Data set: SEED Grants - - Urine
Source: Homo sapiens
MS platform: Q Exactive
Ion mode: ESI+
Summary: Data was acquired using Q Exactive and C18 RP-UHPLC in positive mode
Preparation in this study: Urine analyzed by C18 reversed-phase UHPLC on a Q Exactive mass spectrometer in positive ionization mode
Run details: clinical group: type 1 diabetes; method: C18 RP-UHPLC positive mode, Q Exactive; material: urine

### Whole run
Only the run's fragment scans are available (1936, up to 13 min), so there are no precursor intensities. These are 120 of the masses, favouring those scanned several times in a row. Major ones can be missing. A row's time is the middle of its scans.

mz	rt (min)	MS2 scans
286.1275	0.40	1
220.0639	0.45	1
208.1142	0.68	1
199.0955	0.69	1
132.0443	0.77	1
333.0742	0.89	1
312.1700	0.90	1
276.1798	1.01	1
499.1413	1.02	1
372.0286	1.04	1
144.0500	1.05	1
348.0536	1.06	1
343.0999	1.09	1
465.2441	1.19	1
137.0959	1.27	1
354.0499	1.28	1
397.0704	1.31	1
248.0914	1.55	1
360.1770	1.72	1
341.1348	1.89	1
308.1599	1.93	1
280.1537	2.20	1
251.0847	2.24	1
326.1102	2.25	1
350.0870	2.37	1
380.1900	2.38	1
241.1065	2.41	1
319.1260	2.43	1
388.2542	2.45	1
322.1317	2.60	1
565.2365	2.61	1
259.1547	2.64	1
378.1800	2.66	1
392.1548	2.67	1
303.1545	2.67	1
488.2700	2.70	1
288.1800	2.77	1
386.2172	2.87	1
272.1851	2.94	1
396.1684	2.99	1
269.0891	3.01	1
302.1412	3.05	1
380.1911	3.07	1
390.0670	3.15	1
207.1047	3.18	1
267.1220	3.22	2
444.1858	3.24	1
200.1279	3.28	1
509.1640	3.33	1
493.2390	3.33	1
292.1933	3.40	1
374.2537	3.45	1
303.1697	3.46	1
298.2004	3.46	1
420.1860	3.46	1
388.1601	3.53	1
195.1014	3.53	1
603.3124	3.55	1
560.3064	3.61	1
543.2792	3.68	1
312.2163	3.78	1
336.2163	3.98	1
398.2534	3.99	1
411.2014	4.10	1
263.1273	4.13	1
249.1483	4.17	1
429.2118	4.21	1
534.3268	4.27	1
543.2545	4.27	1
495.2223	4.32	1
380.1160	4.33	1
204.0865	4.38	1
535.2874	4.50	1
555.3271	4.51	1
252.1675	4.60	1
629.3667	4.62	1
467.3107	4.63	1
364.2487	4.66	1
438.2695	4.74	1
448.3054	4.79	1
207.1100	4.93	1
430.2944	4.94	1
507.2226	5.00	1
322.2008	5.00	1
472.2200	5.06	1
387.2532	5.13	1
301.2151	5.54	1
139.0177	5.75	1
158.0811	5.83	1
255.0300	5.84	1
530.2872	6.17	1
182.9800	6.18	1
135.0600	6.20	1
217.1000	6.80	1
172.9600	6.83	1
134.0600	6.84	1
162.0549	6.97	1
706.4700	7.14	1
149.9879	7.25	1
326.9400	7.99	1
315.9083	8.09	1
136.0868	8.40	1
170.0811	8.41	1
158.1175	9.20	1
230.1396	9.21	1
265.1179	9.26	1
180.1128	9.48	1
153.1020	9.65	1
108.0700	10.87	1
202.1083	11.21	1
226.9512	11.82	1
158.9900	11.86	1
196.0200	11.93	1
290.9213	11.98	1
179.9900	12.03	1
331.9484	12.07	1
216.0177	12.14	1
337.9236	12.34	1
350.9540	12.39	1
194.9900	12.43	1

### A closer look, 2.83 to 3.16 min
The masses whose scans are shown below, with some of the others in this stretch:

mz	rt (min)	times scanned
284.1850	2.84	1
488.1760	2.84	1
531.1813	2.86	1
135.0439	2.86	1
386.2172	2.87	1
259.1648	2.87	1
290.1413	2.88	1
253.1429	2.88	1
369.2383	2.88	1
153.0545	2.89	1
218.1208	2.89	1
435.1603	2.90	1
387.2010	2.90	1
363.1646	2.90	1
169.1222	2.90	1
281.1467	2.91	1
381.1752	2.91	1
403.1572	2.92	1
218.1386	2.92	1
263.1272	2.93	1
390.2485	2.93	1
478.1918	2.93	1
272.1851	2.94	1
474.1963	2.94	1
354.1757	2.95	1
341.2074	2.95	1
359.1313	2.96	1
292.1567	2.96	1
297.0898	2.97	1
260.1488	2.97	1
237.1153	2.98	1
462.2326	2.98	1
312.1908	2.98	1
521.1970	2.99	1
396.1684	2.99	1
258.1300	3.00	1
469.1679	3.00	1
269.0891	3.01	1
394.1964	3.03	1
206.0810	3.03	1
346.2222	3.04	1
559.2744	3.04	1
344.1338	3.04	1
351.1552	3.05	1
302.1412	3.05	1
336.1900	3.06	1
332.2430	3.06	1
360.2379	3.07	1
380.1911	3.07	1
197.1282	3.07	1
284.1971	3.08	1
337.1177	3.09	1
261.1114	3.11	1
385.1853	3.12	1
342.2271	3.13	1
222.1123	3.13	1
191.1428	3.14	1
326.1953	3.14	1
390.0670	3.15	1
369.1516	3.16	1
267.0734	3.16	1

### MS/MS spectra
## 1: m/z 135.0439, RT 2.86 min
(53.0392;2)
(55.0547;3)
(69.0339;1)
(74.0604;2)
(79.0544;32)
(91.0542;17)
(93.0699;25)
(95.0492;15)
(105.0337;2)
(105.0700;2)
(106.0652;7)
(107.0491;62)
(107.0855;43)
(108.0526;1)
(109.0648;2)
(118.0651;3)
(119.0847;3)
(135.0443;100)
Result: Fragment formulas: 107.0491 C7H7O+, 79.0544 C6H7+. The ion is C8H7O2+.

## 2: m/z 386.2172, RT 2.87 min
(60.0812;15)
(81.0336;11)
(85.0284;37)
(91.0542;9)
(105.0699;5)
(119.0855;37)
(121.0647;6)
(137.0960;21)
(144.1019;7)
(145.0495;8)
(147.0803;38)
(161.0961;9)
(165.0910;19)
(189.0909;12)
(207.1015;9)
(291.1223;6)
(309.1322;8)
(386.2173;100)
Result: Fragments: 147.0803 C10H11O+, 137.0960 C9H13O+, 119.0855 C9H11+, 85.0284 C4H5O2+. Likely formula C19H31NO7 ([M+H]+, ion C19H32NO7+).

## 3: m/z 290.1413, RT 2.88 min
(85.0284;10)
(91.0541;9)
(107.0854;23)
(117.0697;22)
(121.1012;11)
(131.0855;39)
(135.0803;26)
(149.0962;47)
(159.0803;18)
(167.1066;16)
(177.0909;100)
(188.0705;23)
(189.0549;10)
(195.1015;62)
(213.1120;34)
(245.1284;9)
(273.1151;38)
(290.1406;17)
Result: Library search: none. Formula candidates: C13H24NO4S+, score 0.64. Under C13H24NO4S+: fragments: 273.1151 C13H21O4S+, 213.1120 C11H17O4+, 195.1015 C11H15O3+, 177.0909 C11H13O2+, 149.0962 C10H13O+, 131.0855 C10H11+. Neutral losses: NH3 to 273.1151.

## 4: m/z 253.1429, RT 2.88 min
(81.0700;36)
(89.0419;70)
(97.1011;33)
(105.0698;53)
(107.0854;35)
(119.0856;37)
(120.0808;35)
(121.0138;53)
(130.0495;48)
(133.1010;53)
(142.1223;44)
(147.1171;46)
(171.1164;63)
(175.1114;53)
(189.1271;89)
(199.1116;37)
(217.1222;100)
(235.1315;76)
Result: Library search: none. Formula: undetermined. Neutral losses: H2O to 235.1315, 2 H2O to 217.1222, 3 H2O to 199.1116, CH2O2 + H2O to 189.1271. By mass alone: 147.1171 C11H15+, 133.1010 C10H13+, 119.0856 C9H11+, 105.0698 C8H9+, 81.0700 C6H9+.

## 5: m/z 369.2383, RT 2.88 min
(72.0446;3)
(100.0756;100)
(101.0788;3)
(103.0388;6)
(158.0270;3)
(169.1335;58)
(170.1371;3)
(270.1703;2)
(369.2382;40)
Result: Assigned ions: 169.1335 C9H17N2O+, 103.0388 C4H7O3+, 100.0756 C5H10NO+. Ion formula probably C19H33N2O5+.

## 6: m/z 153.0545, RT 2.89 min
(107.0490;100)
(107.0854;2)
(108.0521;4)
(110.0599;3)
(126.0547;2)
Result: The ion is C8H9O3+.

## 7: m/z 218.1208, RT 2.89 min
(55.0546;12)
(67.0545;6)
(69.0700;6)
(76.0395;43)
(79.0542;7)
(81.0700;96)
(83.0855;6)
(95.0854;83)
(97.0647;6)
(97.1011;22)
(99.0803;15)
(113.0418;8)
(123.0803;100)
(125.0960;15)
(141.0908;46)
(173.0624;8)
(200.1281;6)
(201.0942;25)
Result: Ion formula probably C10H20NO2S+.

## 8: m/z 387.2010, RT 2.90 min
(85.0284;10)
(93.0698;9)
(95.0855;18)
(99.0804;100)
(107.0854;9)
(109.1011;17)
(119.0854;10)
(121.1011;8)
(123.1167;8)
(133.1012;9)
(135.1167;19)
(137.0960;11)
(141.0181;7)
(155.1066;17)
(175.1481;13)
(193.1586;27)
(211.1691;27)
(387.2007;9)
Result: Assigned product ions: 211.1691 C13H23O2+, 193.1586 C13H21O+, 99.0804 C6H11O+. The ion is C19H31O8+.

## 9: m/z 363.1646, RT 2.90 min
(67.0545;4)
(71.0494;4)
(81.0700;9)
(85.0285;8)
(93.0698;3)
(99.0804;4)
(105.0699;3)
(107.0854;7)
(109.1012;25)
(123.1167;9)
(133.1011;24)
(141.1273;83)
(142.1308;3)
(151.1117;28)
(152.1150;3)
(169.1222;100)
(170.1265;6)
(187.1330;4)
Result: Assigned ions: 169.1222 C10H17O2+, 151.1117 C10H15O+, 141.1273 C9H17O+. The ion is C16H27O9+.

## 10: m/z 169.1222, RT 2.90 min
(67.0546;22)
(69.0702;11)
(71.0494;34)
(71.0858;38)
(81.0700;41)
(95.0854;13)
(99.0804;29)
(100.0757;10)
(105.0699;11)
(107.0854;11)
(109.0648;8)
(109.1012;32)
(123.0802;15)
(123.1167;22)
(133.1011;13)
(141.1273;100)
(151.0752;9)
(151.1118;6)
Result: Assigned ions: 141.1273 C9H17O+, 109.1012 C8H13+, 99.0804 C6H11O+, 81.0700 C6H9+, 71.0858 C5H11+, 71.0494 C4H7O+. The ion is C10H17O2+.

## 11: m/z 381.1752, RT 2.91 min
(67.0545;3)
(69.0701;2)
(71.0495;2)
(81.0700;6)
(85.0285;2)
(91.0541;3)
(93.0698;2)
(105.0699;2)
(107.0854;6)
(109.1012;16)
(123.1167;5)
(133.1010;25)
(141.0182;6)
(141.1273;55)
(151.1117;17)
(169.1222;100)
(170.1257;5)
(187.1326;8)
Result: Assigned product ions: 169.1222 C10H17O2+, 141.1273 C9H17O+, 133.1010 C10H13+. Likely formula C16H28O10 ([M+H]+, ion C16H29O10+).

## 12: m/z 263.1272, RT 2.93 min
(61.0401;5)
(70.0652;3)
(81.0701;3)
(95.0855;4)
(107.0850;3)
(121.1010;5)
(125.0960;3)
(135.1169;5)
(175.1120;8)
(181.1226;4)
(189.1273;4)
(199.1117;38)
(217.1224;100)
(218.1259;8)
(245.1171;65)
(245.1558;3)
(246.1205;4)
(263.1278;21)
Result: Fragments: 245.1171 C15H17O3+, 217.1224 C14H17O2+, 199.1117 C14H15O+. The ion is C15H19O4+.

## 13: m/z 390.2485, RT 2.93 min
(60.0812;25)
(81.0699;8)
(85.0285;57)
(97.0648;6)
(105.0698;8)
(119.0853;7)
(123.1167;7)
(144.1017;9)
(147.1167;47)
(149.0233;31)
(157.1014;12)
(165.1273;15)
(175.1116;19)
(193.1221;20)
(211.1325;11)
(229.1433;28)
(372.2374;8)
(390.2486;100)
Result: Fragments: 229.1433 C12H21O4+, 149.0233 C8H5O3+, 147.1167 C11H15+, 85.0285 C4H5O2+. Likely formula C19H35NO7 ([M+H]+, ion C19H36NO7+).

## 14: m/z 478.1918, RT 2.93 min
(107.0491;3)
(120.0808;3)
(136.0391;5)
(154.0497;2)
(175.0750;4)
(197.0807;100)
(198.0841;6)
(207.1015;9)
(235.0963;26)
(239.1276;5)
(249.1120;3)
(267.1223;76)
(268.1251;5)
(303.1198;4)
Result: Fragment formulas: 267.1223 C14H19O5+, 235.0963 C13H15O4+, 197.0807 C10H13O4+. Likely formula C20H28O12 ([M+NH4]+, ion C20H32NO12+).

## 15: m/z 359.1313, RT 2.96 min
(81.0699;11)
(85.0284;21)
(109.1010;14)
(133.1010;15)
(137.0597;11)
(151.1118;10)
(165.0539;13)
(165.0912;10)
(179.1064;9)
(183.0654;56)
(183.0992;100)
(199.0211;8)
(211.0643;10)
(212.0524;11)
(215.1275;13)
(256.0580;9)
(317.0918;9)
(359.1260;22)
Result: Likely formula C14H24O9 ([M+Na]+, ion C14H24NaO9+). A better scan would help confirm this.

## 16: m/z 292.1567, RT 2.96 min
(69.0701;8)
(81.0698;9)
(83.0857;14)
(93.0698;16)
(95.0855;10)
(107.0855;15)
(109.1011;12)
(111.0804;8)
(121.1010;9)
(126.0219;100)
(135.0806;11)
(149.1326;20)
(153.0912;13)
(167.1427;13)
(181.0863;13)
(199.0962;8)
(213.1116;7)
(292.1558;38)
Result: Tentatively the lipid FA 11:1 amide of taurine (C13H25NO4S, [M+H]+).

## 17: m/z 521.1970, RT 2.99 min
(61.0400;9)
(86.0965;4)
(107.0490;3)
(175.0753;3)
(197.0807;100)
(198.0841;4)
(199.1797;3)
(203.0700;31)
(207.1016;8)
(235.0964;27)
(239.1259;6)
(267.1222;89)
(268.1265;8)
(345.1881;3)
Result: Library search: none. Formula candidates: C21H33N2O13+, score 0.67. Under C21H33N2O13+: assigned product ions: 267.1222 C14H19O5+, 235.0964 C13H15O4+, 203.0700 C12H11O3+, 197.0807 C10H13O4+.

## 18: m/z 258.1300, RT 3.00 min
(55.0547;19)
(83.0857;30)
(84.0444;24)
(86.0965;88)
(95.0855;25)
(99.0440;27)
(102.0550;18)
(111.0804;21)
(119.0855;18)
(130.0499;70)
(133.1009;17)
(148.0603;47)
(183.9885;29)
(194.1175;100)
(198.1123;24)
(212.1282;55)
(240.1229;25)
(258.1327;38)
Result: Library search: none. Formula: undetermined. By mass alone: 119.0855 C9H11+, 95.0855 C7H11+, 86.0965 C5H12N+, 83.0857 C6H11+, 55.0547 C4H7+.

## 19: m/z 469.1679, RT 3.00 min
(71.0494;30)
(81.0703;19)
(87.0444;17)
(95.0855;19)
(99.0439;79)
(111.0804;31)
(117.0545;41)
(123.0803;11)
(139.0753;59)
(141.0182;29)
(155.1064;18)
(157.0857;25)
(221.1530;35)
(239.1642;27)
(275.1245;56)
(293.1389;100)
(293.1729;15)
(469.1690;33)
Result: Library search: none. Formula candidates: C20H30NaO11+, score 0.35. By mass alone: 117.0545 C5H9O3+, 111.0804 C7H11O+, 99.0439 C5H7O2+, 95.0855 C7H11+, 71.0494 C4H7O+.

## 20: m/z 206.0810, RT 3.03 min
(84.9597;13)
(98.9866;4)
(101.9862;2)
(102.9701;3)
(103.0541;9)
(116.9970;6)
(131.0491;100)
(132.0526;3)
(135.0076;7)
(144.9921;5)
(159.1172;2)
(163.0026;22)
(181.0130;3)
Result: Ion formula probably C11H12NO3+. The call may need more than this one scan.

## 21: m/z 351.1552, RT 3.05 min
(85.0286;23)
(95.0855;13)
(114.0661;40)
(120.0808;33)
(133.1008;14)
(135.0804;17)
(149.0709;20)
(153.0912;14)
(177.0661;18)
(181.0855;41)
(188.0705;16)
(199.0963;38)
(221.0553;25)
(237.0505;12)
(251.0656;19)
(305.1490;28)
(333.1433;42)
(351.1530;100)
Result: The ion is C17H23N2O6+. A better scan would help confirm this.

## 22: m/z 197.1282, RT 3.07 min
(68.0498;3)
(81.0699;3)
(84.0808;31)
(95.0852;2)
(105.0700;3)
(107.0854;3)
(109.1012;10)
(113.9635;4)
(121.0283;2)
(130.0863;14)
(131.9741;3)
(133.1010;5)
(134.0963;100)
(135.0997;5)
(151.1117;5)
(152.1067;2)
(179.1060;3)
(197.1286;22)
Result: Assigned product ions: 134.0963 C9H12N+, 130.0863 C6H12NO2+, 109.1012 C8H13+, 84.0808 C5H10N+. The ion is C10H17N2O2+. Class: Carboxylic acids and derivatives.

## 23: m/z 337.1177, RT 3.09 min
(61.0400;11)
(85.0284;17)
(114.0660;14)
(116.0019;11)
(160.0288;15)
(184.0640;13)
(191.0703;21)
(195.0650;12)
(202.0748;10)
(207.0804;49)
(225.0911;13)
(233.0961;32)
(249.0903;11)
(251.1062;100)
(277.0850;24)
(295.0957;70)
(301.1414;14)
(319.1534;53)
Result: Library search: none. Formula: undetermined. Neutral losses: HCl to 301.1414. By mass alone: 114.0660 C4H8N3O+, 85.0284 C4H5O2+.

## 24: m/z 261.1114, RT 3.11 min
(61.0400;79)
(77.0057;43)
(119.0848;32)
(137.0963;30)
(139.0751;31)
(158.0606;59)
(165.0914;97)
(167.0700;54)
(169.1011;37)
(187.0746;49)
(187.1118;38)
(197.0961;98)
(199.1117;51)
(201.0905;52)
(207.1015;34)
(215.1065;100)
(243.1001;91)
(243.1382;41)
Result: Assigned ions: 215.1065 C14H15O2+, 197.0961 C14H13O+. Formula only (level 4): ion C15H17O4+; adduct uncertain.

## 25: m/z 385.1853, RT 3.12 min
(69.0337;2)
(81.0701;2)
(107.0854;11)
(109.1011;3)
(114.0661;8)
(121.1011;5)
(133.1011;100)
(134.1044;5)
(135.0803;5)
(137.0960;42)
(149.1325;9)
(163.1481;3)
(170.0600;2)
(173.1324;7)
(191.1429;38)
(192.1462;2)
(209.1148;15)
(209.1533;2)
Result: Fragments: 191.1429 C13H19O+, 173.1324 C13H17+, 149.1325 C11H17+, 137.0960 C9H13O+, 133.1011 C10H13+, 107.0854 C8H11+. Likely formula C19H28O8 ([M+H]+, ion C19H29O8+).
Structure candidates for C19H28O8 [M+H]+, most likely first:
  13% CC1=CC(=O)CC(C)(C)C1C=CC(C)OC1OC(C(=O)O)C(O)C(O)C1O (in silico)
  87% none of these

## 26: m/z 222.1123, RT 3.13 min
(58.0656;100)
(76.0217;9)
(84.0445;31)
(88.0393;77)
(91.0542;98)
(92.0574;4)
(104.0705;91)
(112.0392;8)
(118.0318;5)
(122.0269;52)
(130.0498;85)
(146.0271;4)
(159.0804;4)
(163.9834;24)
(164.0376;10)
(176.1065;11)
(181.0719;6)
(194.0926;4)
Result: Fragments: 104.0705 C4H10NO2+, 91.0542 C7H7+, 58.0656 C3H8N+. Level 3: related to the [M+H]+ ion of N-Phenylacetylglutamic acid, O=C(O)CCC(NC(=O)Cc1ccccc1)C(=O)O, with -CO2 (-43.9898 Da). Formula C12H15NO3, [M+H]+. Treat the relationship as a lead only.

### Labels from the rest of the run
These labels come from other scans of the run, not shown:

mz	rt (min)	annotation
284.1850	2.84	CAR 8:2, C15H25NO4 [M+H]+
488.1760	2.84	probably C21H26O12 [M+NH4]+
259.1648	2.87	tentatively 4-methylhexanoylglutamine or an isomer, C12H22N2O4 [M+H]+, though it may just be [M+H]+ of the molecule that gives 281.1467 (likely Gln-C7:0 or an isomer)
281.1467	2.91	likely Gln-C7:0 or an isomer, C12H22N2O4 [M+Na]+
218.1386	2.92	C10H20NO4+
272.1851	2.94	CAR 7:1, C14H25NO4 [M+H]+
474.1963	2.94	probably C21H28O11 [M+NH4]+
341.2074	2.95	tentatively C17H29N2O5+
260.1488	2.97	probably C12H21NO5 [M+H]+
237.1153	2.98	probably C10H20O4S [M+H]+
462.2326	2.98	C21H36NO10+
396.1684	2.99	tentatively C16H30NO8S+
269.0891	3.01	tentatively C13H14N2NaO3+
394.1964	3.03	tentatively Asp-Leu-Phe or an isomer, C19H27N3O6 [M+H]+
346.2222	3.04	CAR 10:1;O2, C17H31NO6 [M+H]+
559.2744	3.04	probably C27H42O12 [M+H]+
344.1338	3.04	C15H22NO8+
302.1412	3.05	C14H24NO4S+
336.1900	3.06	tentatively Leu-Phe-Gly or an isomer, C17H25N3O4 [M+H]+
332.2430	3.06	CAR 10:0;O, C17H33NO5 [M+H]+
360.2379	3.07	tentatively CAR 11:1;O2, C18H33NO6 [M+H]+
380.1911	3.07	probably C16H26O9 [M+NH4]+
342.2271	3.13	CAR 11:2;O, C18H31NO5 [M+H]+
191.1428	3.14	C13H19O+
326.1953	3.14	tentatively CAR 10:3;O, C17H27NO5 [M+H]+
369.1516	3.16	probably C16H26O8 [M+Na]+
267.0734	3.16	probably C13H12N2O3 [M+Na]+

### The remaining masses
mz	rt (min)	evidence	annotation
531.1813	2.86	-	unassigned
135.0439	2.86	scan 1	C8H7O2+
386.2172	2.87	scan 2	probably C19H31NO7 [M+H]+
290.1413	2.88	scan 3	unassigned
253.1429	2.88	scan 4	unassigned
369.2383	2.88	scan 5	tentatively C19H33N2O5+
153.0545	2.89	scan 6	C8H9O3+
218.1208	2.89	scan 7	tentatively C10H20NO2S+
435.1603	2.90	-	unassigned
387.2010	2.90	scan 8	C19H31O8+
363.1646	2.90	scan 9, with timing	probably [M+H-H2O]+ of the molecule that gives 381.1752 (C16H28O10)
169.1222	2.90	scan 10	C10H17O2+
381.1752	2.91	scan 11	probably C16H28O10 [M+H]+
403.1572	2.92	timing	probably [M+Na]+ of the molecule that gives 381.1752 (C16H28O10)
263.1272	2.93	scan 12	C15H19O4+
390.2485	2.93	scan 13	probably C19H35NO7 [M+H]+
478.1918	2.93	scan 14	probably C20H28O12 [M+NH4]+
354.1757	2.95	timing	probably [M+NH4]+ of the molecule that gives 359.1313 (C14H24O9)
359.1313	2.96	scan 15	probably C14H24O9 [M+Na]+
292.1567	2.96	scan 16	tentatively FA 11:1 amide of taurine, C13H25NO4S [M+H]+
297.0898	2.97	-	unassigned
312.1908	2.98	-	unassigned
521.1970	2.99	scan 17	unassigned
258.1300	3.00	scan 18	unassigned
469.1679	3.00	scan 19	unassigned
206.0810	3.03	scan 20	tentatively C11H12NO3+
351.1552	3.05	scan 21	probably C17H23N2O6+
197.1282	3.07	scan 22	C10H17N2O2+
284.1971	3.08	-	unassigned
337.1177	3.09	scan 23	unassigned
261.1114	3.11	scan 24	C15H17O4+
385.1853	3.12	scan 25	probably C19H28O8 [M+H]+
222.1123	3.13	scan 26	probably C12H15NO3 [M+H]+
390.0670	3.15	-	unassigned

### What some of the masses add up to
- At 2.91 min, 3 masses probably come from one molecule, C16H28O10: 381.1752 [M+H]+, 403.1572 [M+Na]+ and 363.1646 [M+H-H2O]+.
- At 2.96 min, 2 masses probably come from one molecule, C14H24O9: 359.1313 [M+Na]+ and 354.1757 [M+NH4]+.